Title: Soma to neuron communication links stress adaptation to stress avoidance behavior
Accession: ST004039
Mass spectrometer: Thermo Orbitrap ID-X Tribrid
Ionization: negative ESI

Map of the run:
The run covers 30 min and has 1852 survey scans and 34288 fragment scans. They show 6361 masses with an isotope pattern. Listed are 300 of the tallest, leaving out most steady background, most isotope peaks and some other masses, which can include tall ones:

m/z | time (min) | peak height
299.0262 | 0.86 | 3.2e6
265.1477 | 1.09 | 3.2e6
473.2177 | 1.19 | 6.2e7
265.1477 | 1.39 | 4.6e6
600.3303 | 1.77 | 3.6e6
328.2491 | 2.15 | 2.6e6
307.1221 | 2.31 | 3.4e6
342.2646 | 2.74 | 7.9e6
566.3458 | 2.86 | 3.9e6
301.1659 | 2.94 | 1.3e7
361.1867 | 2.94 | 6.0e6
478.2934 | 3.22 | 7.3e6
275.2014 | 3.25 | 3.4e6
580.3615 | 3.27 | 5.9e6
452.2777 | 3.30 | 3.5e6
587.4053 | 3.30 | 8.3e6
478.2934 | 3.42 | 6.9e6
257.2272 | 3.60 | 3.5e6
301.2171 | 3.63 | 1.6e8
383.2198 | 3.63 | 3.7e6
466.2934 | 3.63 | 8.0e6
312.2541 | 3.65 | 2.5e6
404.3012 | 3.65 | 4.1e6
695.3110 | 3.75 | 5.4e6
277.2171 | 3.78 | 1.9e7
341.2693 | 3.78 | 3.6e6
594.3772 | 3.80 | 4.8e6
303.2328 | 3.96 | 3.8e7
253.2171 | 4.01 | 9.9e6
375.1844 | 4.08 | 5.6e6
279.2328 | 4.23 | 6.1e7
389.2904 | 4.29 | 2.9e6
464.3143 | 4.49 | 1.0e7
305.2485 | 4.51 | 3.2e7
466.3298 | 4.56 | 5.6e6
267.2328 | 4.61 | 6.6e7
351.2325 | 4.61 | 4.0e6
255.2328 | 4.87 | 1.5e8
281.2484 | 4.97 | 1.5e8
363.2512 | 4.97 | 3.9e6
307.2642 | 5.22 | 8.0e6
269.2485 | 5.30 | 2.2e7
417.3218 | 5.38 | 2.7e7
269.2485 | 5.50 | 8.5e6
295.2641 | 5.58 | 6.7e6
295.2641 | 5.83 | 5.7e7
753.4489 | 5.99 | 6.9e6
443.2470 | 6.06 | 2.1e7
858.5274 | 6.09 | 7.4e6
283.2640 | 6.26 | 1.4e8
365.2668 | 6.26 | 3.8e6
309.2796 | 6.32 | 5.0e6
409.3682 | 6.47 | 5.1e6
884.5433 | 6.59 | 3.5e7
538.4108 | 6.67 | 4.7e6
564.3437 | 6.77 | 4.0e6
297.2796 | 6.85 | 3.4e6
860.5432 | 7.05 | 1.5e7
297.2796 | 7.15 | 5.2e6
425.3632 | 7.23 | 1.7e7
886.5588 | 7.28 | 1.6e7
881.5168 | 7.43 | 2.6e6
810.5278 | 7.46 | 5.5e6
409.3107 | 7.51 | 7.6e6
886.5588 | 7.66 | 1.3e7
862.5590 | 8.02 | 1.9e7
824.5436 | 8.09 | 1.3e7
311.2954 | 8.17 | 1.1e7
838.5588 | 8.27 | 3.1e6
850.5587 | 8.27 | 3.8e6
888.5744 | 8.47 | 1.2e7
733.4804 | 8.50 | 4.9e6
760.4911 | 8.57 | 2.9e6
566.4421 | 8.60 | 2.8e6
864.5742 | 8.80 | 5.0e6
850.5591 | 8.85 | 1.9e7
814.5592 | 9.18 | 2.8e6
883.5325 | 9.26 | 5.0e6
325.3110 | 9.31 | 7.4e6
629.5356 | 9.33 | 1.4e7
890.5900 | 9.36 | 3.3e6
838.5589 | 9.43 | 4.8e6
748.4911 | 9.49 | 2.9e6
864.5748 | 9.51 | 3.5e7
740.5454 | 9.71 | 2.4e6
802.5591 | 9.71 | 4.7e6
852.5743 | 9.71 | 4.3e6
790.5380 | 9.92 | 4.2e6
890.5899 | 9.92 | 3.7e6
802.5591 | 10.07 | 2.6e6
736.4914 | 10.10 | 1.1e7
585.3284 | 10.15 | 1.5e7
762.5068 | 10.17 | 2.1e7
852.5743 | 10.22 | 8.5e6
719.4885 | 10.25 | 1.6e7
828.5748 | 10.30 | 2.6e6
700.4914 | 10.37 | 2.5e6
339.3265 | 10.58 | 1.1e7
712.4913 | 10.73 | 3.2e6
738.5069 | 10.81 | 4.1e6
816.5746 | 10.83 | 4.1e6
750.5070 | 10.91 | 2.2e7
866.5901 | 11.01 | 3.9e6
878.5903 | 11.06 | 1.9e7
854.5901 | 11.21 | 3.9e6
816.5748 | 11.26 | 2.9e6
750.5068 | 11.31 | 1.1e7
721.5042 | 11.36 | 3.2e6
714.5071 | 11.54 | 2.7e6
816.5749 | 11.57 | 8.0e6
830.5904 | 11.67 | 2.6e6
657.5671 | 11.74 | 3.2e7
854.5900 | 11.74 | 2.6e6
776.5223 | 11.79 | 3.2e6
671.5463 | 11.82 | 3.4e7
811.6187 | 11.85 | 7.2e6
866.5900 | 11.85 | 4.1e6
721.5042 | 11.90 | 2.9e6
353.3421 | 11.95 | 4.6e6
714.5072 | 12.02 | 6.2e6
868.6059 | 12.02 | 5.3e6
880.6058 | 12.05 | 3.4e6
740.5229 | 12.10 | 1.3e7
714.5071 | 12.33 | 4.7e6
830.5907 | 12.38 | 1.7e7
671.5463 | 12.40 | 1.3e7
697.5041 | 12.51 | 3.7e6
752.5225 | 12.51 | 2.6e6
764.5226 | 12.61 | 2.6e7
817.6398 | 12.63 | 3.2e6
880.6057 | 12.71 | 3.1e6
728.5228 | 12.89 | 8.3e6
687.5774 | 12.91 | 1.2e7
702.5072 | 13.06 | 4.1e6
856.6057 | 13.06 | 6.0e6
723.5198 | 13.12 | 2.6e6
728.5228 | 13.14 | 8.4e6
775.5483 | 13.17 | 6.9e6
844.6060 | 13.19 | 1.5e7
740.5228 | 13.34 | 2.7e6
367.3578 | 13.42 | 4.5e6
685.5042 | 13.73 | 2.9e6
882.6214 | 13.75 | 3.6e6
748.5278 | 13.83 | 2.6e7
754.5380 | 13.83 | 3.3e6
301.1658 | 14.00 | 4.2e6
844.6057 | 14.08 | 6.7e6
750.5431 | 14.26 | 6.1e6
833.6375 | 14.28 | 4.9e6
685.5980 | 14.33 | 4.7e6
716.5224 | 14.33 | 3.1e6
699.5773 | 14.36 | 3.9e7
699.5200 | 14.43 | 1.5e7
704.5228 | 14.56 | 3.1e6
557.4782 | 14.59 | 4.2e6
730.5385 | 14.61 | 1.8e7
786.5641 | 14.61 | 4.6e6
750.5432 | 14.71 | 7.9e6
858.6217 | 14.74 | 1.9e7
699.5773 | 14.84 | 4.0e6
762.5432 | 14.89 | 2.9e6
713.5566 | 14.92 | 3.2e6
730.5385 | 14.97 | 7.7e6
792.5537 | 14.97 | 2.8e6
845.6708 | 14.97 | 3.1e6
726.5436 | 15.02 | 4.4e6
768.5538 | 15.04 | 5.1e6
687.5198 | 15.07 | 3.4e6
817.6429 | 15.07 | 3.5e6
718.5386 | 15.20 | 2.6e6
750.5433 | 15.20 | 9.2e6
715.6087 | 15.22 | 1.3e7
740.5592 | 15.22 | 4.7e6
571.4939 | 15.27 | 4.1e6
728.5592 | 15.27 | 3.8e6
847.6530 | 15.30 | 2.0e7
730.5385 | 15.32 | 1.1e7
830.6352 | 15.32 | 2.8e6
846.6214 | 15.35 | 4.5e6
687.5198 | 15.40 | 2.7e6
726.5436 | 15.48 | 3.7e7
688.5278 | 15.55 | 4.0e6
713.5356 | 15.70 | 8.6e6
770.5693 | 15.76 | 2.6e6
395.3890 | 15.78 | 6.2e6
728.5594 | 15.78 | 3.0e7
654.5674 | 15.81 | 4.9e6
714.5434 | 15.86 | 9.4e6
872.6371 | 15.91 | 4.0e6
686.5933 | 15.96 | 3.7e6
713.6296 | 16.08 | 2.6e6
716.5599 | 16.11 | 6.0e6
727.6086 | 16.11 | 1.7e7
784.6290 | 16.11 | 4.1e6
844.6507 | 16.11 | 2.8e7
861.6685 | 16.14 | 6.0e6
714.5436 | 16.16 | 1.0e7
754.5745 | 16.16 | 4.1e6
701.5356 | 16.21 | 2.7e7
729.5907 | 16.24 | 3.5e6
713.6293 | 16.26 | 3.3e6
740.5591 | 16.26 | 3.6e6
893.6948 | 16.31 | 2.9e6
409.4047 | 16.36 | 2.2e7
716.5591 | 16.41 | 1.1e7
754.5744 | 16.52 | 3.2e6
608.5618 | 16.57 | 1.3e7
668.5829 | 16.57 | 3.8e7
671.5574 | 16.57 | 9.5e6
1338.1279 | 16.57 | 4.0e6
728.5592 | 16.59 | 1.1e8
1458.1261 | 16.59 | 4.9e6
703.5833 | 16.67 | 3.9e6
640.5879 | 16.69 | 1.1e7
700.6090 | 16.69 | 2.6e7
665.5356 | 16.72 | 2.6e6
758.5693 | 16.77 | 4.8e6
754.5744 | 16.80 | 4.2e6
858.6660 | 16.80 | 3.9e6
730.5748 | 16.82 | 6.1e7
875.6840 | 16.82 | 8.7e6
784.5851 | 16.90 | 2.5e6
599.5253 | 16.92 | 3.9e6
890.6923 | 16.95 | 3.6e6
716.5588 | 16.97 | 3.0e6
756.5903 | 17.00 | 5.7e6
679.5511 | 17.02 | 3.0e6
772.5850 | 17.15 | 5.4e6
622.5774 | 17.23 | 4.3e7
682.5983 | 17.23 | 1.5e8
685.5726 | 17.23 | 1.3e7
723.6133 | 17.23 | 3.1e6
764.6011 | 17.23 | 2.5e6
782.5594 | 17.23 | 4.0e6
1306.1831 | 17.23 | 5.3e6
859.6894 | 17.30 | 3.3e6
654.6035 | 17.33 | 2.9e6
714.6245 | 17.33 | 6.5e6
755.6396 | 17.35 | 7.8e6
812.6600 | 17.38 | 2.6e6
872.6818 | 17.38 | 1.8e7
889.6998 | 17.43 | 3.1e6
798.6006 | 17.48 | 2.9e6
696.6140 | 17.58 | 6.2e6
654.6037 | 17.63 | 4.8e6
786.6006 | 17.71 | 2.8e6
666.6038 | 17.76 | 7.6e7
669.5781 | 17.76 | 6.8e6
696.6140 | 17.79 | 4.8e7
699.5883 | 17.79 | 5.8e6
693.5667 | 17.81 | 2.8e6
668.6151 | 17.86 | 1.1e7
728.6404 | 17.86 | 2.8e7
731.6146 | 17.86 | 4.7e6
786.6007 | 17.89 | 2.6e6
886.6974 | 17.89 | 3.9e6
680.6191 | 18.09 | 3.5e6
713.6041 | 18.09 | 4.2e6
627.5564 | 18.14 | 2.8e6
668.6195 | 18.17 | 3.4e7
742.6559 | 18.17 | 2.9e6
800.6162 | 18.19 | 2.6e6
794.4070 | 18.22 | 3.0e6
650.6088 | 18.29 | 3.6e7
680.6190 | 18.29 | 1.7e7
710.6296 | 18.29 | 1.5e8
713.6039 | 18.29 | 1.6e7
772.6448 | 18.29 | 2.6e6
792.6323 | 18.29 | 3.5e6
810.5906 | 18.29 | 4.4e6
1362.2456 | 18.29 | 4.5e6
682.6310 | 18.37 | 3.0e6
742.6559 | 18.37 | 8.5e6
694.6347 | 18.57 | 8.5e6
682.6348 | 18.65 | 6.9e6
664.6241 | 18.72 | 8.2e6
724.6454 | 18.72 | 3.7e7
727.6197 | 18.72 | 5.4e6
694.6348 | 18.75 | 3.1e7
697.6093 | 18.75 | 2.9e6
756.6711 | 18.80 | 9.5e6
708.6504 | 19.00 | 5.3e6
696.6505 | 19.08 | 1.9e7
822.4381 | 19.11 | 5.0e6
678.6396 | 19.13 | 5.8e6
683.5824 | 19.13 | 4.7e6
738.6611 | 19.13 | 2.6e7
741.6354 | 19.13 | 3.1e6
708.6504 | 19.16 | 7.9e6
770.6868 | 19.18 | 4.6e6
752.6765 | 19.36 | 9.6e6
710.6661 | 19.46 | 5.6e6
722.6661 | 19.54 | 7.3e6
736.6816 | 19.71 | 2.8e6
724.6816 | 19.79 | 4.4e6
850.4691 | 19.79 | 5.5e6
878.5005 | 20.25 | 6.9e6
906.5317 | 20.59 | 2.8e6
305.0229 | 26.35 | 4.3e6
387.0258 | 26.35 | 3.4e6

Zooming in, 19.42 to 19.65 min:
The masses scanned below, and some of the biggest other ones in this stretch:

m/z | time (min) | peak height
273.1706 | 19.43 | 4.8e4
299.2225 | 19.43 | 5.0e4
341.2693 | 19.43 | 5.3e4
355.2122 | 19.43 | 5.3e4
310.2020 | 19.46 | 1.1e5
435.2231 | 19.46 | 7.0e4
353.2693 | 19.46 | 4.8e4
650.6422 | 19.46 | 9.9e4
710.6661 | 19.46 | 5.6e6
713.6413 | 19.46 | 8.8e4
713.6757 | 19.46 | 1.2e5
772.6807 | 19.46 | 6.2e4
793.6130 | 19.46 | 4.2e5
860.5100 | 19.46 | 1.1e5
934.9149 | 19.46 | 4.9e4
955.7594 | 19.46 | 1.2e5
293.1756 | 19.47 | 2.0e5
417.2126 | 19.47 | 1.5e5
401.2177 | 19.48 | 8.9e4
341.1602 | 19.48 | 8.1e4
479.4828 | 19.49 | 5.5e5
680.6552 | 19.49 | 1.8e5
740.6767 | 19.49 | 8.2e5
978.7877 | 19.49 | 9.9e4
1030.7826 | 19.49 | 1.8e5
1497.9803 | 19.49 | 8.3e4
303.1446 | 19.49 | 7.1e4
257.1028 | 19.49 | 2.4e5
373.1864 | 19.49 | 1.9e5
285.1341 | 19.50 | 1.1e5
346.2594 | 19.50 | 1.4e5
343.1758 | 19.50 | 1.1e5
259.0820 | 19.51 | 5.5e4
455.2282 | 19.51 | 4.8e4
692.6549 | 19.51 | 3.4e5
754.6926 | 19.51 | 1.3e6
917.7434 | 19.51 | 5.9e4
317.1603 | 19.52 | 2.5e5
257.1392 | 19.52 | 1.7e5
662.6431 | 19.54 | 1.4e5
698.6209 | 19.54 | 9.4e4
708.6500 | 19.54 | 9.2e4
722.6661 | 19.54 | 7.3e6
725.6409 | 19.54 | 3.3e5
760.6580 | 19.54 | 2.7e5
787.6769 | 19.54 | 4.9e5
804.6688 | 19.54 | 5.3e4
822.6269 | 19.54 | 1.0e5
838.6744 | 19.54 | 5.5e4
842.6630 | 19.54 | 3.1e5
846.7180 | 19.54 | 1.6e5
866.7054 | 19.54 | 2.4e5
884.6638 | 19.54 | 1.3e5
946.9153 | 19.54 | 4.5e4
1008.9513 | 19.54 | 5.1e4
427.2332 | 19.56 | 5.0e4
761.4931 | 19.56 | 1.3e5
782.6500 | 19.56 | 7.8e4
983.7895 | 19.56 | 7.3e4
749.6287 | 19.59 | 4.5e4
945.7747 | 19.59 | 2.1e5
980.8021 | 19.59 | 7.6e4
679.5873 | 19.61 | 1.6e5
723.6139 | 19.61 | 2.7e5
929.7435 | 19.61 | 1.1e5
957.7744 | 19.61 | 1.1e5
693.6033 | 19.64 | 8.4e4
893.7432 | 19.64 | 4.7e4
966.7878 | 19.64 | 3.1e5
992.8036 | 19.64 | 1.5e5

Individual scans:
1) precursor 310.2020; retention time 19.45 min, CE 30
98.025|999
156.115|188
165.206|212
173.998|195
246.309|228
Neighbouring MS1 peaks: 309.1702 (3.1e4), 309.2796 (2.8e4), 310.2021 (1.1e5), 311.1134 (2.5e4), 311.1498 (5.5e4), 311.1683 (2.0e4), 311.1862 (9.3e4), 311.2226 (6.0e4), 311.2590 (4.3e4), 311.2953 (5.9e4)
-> Best ion formula, uncertain: C17H28NO4-.
Assigned peaks:
- 98.025 C4H4NO2-

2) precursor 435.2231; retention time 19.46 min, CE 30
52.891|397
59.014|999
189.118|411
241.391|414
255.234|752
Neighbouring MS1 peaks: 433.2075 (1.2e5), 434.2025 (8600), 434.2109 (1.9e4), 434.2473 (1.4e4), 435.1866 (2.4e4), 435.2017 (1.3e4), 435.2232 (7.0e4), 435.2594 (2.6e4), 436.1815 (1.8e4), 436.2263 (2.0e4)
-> Best ion formula, uncertain: C20H35O10-. This scan alone may not settle the call. The spectrum may be mixed.

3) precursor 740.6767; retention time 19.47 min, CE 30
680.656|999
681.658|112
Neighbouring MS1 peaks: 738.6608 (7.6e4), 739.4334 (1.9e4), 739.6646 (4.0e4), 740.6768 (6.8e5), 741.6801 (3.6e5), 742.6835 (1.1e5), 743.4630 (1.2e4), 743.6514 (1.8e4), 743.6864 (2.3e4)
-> Ion C45H90NO6-, likely [M+CH3COO]- of C43H87NO4; structure open. Class: Sphingolipids.
Assigned peaks:
- 680.656 C43H86NO4-

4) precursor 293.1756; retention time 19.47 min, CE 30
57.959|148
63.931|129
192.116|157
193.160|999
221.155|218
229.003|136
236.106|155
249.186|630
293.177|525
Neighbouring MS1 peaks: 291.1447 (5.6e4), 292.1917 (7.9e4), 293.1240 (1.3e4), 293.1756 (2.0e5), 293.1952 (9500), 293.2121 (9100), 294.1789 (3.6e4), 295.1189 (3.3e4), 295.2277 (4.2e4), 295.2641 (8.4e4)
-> The ion is C17H25O4-.
Assigned peaks:
- 293.177 C17H25O4- (precursor)
- 249.186 C16H25O2-
- 236.106 C13H16O4-•
- 221.155 C14H21O2-
- 193.160 C13H21O-
- 192.116 C12H16O2-•

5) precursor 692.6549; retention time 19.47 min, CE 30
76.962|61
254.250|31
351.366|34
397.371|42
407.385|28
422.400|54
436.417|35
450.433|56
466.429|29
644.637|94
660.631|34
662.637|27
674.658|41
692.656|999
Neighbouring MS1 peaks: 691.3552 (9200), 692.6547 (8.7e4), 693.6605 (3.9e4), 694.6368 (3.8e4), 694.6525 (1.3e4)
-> The ion is C44H86NO4-.

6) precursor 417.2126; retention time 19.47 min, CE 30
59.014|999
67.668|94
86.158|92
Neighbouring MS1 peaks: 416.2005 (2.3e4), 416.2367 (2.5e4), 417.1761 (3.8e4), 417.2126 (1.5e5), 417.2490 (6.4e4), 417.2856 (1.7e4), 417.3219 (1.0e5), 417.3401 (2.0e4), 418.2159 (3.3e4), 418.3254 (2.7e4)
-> The ion is C20H33O9-. This scan alone may not settle the call. The spectrum may be mixed.
Assigned peaks:
- 59.014 C2H3O2-

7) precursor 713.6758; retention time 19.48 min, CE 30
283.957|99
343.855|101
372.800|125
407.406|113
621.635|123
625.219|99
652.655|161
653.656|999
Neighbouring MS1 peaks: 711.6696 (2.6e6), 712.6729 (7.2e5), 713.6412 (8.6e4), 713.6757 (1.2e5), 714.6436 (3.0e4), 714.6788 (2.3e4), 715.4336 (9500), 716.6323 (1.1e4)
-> Neutral losses: C2H4O2 to 653.656. Candidate ion formulas, none certain: C43H89N2O5- 0.13.

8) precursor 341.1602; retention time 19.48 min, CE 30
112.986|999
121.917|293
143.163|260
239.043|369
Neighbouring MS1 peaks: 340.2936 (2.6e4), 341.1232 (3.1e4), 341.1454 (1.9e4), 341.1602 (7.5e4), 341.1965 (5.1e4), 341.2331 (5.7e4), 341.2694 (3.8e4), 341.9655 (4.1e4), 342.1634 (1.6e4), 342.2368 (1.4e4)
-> Best ion formula, uncertain: C17H25O7-. This ion alone may not settle the call. Some main peaks are unassigned, so the spectrum may be mixed. The spectrum may be mixed.

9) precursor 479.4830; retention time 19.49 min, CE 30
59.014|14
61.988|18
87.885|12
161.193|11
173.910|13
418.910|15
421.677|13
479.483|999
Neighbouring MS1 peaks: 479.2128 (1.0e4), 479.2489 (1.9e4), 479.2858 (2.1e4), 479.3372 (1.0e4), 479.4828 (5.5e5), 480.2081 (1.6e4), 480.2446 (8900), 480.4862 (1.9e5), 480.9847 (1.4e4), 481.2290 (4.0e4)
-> Best ion formula, uncertain: C32H63O2-.

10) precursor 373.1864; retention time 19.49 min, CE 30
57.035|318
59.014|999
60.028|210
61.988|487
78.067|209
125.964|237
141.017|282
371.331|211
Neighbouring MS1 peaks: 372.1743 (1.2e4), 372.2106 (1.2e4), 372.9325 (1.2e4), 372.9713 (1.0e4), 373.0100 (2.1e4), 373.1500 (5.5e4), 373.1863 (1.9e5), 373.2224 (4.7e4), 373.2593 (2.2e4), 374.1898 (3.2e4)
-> Best ion formula, uncertain: C18H29O8-. Some main peaks are unassigned, so the spectrum may be mixed.

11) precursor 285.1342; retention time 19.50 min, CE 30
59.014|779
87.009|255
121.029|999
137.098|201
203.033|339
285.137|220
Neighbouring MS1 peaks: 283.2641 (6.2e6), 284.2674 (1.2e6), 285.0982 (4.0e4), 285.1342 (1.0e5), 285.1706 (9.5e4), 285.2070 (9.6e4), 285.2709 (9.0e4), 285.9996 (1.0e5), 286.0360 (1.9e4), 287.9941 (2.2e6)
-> The ion is C14H21O6-. This scan alone may not settle the call. The spectrum may be mixed.
Assigned peaks:
- 285.137 C14H21O6- (precursor)
- 121.029 C7H5O2-
- 87.009 C3H3O3-
- 59.014 C2H3O2-

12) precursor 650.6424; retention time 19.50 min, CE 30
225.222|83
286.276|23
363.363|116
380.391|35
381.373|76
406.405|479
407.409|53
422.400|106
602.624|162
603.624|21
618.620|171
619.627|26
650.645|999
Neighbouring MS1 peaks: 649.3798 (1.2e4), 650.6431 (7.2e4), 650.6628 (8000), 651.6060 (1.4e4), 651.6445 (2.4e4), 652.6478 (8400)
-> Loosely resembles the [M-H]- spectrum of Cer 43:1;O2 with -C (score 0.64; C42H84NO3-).

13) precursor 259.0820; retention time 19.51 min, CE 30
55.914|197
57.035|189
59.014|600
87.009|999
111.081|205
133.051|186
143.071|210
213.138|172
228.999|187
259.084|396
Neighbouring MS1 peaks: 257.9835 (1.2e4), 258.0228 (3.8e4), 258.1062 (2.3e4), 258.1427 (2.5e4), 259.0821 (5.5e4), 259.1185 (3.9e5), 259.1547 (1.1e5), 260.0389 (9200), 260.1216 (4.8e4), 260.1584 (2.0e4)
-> The ion is C11H15O7-.
Assigned peaks:
- 259.084 C11H15O7- (precursor)
- 143.071 C7H11O3-
- 133.051 C5H9O4-
- 111.081 C7H11O-
- 87.009 C3H3O3-
- 59.014 C2H3O2-
- 57.035 C3H5O-

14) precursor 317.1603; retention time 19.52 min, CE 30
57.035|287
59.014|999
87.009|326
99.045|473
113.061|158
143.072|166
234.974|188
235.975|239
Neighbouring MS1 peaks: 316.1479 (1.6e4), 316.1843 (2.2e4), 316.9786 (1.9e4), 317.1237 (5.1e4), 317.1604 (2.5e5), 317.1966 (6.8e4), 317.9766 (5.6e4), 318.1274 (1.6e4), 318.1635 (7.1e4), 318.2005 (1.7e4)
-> The ion is C15H25O7-.
Assigned peaks:
- 143.072 C7H11O3-
- 113.061 C6H9O2-
- 99.045 C5H7O2-
- 87.009 C3H3O3-
- 59.014 C2H3O2-
- 57.035 C3H5O-

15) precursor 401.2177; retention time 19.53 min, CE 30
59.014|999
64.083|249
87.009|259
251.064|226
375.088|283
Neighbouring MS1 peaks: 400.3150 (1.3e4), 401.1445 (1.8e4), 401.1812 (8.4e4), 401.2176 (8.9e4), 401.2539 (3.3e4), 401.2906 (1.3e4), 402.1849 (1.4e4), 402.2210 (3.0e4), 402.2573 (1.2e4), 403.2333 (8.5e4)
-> The ion is C20H33O8-.
Assigned peaks:
- 87.009 C3H3O3-
- 59.014 C2H3O2-

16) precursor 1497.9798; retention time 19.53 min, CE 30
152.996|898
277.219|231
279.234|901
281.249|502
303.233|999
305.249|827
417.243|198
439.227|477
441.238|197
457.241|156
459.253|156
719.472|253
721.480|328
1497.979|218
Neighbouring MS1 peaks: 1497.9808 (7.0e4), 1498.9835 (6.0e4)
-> Ion C85H143O17P2-, likely [M-H]- of C85H144O17P2; structure open. Class: Glycerophospholipids.
Assigned peaks:
- 1497.979 C85H143O17P2- (precursor)
- 459.253 C23H40O7P-
- 439.227 C30H31O3-
- 417.243 C28H33O3-
- 305.249 C20H33O2-
- 303.233 C20H31O2-
- 281.249 C18H33O2-
- 279.234 C18H31O2-
- 152.996 C3H6O5P-

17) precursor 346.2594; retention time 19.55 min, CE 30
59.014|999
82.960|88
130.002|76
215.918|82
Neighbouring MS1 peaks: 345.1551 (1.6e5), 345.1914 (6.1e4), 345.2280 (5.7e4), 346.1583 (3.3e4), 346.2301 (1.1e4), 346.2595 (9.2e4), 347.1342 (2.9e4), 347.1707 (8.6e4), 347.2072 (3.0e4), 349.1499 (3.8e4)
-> The ion is C18H36NO5-.
Assigned peaks:
- 59.014 C2H3O2-

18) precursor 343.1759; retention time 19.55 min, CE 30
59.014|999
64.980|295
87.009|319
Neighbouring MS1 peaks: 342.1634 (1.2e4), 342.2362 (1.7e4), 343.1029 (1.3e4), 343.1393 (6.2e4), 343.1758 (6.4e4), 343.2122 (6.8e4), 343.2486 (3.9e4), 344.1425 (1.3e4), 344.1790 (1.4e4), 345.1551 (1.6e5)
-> The ion is C17H27O7-.
Assigned peaks:
- 87.009 C3H3O3-
- 59.014 C2H3O2-

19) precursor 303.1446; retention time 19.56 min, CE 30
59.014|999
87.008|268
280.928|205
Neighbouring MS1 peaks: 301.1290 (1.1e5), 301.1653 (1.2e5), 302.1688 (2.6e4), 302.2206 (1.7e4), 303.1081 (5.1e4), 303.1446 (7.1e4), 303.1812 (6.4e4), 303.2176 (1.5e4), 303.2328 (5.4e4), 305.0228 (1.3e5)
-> The ion is C14H23O7-.
Assigned peaks:
- 87.008 C3H3O3-
- 59.014 C2H3O2-

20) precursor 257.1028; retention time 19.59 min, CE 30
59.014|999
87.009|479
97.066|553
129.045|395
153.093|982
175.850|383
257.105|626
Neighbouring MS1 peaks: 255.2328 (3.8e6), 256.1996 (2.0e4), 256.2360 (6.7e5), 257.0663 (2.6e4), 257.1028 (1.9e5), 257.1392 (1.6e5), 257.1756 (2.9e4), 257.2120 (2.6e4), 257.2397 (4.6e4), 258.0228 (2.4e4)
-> The ion is C12H17O6-.
Assigned peaks:
- 257.105 C12H17O6- (precursor)
- 153.093 C9H13O2-
- 97.066 C6H9O-
- 87.009 C3H3O3-
- 59.014 C2H3O2-

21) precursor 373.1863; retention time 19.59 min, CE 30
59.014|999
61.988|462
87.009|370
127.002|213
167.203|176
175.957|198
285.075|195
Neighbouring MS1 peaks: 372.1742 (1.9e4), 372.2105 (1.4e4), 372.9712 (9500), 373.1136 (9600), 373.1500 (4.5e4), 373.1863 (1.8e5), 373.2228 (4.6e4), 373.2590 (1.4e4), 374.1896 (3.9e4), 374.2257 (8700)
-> Best ion formula, uncertain: C18H29O8-. This scan alone may not settle the call.
Assigned peaks:
- 87.009 C3H3O3-
- 59.014 C2H3O2-

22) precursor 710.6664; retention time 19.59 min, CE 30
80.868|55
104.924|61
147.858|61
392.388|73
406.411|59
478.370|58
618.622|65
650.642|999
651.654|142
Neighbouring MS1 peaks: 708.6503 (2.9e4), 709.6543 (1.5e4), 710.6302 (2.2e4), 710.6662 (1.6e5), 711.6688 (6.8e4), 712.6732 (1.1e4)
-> The ion is C44H88NO5-. This scan alone may not settle the call.

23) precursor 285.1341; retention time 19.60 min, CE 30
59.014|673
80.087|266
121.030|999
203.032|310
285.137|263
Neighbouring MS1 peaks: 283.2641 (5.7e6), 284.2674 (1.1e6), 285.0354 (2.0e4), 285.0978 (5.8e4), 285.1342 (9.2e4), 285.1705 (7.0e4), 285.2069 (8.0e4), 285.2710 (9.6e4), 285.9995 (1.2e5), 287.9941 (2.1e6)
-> Best ion formula, uncertain: C14H21O6-. The spectrum may be mixed.
Assigned peaks:
- 285.137 C14H21O6- (precursor)
- 121.030 C7H5O2-
- 59.014 C2H3O2-

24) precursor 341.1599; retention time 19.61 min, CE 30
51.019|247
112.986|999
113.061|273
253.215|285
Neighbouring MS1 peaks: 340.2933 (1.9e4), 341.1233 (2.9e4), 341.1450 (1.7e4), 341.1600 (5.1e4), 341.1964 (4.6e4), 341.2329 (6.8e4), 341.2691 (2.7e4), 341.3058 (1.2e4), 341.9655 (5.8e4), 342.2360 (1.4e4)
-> Best ion formula, uncertain: C17H25O7-. This ion alone may not settle the call. Some main peaks are unassigned, so the spectrum may be mixed. The spectrum may be mixed.

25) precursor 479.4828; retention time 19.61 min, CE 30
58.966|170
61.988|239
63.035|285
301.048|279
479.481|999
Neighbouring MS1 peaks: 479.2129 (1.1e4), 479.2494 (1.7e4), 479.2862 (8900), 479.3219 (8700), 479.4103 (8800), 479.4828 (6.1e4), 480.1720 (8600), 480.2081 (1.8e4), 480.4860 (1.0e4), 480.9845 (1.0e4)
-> Best ion formula, uncertain: C32H63O2-. This scan alone may not settle the call. The spectrum may be mixed.

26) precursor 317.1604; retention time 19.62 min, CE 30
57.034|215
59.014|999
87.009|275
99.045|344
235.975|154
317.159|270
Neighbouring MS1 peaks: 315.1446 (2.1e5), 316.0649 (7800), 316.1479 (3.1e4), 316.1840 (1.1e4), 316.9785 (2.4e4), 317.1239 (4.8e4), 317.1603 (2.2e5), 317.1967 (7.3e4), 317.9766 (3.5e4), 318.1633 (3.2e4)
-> Best ion formula, uncertain: C15H25O7-.
Assigned peaks:
- 317.159 C15H25O7- (precursor)
- 99.045 C5H7O2-
- 87.009 C3H3O3-
- 59.014 C2H3O2-
- 57.034 C3H5O-

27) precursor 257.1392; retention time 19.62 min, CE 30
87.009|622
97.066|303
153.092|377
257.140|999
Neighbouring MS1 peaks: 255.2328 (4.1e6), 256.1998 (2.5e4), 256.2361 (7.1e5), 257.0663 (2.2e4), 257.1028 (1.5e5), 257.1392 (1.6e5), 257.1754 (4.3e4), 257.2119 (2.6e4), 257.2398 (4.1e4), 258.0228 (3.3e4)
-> The ion is C13H21O5-.
Assigned peaks:
- 257.140 C13H21O5- (precursor)
- 153.092 C9H13O2-
- 97.066 C6H9O-
- 87.009 C3H3O3-

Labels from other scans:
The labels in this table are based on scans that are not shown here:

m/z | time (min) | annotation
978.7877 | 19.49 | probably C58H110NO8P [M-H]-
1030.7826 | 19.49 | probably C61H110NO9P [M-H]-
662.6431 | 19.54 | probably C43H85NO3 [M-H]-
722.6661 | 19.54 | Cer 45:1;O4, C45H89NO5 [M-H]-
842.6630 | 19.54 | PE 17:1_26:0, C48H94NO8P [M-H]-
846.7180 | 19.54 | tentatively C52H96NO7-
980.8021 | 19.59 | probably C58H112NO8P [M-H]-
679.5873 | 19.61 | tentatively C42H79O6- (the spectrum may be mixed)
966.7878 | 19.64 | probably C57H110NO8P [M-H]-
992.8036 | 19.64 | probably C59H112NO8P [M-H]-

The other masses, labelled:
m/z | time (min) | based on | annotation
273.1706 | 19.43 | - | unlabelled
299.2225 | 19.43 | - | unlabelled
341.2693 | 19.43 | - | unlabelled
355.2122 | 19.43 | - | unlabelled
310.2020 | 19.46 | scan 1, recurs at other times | tentatively C17H28NO4- (perhaps background, or a peak's tail)
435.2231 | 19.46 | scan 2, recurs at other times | tentatively C20H35O10- (the spectrum may be mixed) (perhaps background, or a peak's tail)
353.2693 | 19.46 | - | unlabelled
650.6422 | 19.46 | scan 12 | unlabelled
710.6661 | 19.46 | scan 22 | probably C44H88NO5-
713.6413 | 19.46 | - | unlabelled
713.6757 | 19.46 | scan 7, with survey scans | probably an isotope peak of 710.6661
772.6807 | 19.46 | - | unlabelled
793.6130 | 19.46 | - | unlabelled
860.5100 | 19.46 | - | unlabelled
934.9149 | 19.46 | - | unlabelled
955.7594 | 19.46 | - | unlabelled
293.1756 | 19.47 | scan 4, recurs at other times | C17H25O4- (perhaps background, or a peak's tail)
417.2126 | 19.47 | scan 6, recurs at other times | probably C20H33O9- (the spectrum may be mixed) (perhaps background, or a peak's tail)
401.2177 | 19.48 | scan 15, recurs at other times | C20H33O8- (perhaps background, or a peak's tail)
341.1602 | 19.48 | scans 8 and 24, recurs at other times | tentatively C17H25O7- (the spectrum may be mixed) (perhaps background, or a peak's tail)
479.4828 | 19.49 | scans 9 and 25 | tentatively C32H63O2-
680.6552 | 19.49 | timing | probably [M-H]- of the molecule that gives 740.6767 (C43H87NO4)
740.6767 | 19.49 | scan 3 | probably C43H87NO4 [M+CH3COO]-
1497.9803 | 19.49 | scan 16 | probably C85H144O17P2 [M-H]-
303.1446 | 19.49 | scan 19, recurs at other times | C14H23O7- (perhaps background, or a peak's tail)
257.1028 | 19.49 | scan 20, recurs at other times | C12H17O6- (perhaps background, or a peak's tail)
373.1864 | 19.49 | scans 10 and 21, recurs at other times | tentatively C18H29O8- (the spectrum may be mixed) (perhaps background, or a peak's tail)
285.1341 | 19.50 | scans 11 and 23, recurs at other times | probably C14H21O6- (the spectrum may be mixed) (perhaps background, or a peak's tail)
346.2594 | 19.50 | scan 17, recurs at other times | C18H36NO5- (perhaps background, or a peak's tail)
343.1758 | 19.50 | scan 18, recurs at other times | C17H27O7- (perhaps background, or a peak's tail)
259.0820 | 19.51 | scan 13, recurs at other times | C11H15O7- (perhaps background, or a peak's tail)
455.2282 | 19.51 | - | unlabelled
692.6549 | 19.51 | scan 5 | probably C44H86NO4-
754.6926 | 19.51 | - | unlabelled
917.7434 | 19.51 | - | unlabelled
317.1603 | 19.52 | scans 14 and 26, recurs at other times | C15H25O7- (perhaps background, or a peak's tail)
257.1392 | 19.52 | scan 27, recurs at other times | C13H21O5- (perhaps background, or a peak's tail)
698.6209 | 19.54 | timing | probably [M+Cl]- of the molecule that gives 662.6431 (C43H85NO3)
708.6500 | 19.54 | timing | probably [M+HCOO]- of the molecule that gives 662.6431 (C43H85NO3)
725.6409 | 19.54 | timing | probably [M+NO3]- of the molecule that gives 662.6431 (C43H85NO3)
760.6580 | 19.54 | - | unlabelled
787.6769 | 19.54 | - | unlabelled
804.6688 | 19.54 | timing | probably [M-H+CH3COONa]- of the molecule that gives 722.6661 (Cer 45:1;O4)
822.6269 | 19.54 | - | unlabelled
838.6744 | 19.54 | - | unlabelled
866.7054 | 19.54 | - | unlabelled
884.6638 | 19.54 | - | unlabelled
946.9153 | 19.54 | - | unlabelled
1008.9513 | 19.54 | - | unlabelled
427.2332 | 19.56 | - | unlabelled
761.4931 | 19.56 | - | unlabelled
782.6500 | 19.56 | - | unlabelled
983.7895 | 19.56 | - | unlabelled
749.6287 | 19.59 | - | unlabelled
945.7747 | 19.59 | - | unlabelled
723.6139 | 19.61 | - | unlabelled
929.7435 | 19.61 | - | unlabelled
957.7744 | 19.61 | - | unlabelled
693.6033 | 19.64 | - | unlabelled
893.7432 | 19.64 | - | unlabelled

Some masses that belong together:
- At 19.49 min, 2 masses probably come from one molecule, C43H87NO4: 740.6767 [M+CH3COO]- and 680.6552 [M-H]-.
- At 19.54 min, 2 masses probably come from one molecule, Cer 45:1;O4 (C45H89NO5): 722.6661 [M-H]- and 804.6688 [M-H+CH3COONa]-.
- At 19.54 min, 4 masses probably come from one molecule, C43H85NO3: 662.6431 [M-H]-, 708.6500 [M+HCOO]-, 698.6209 [M+Cl]- and 725.6409 [M+NO3]-.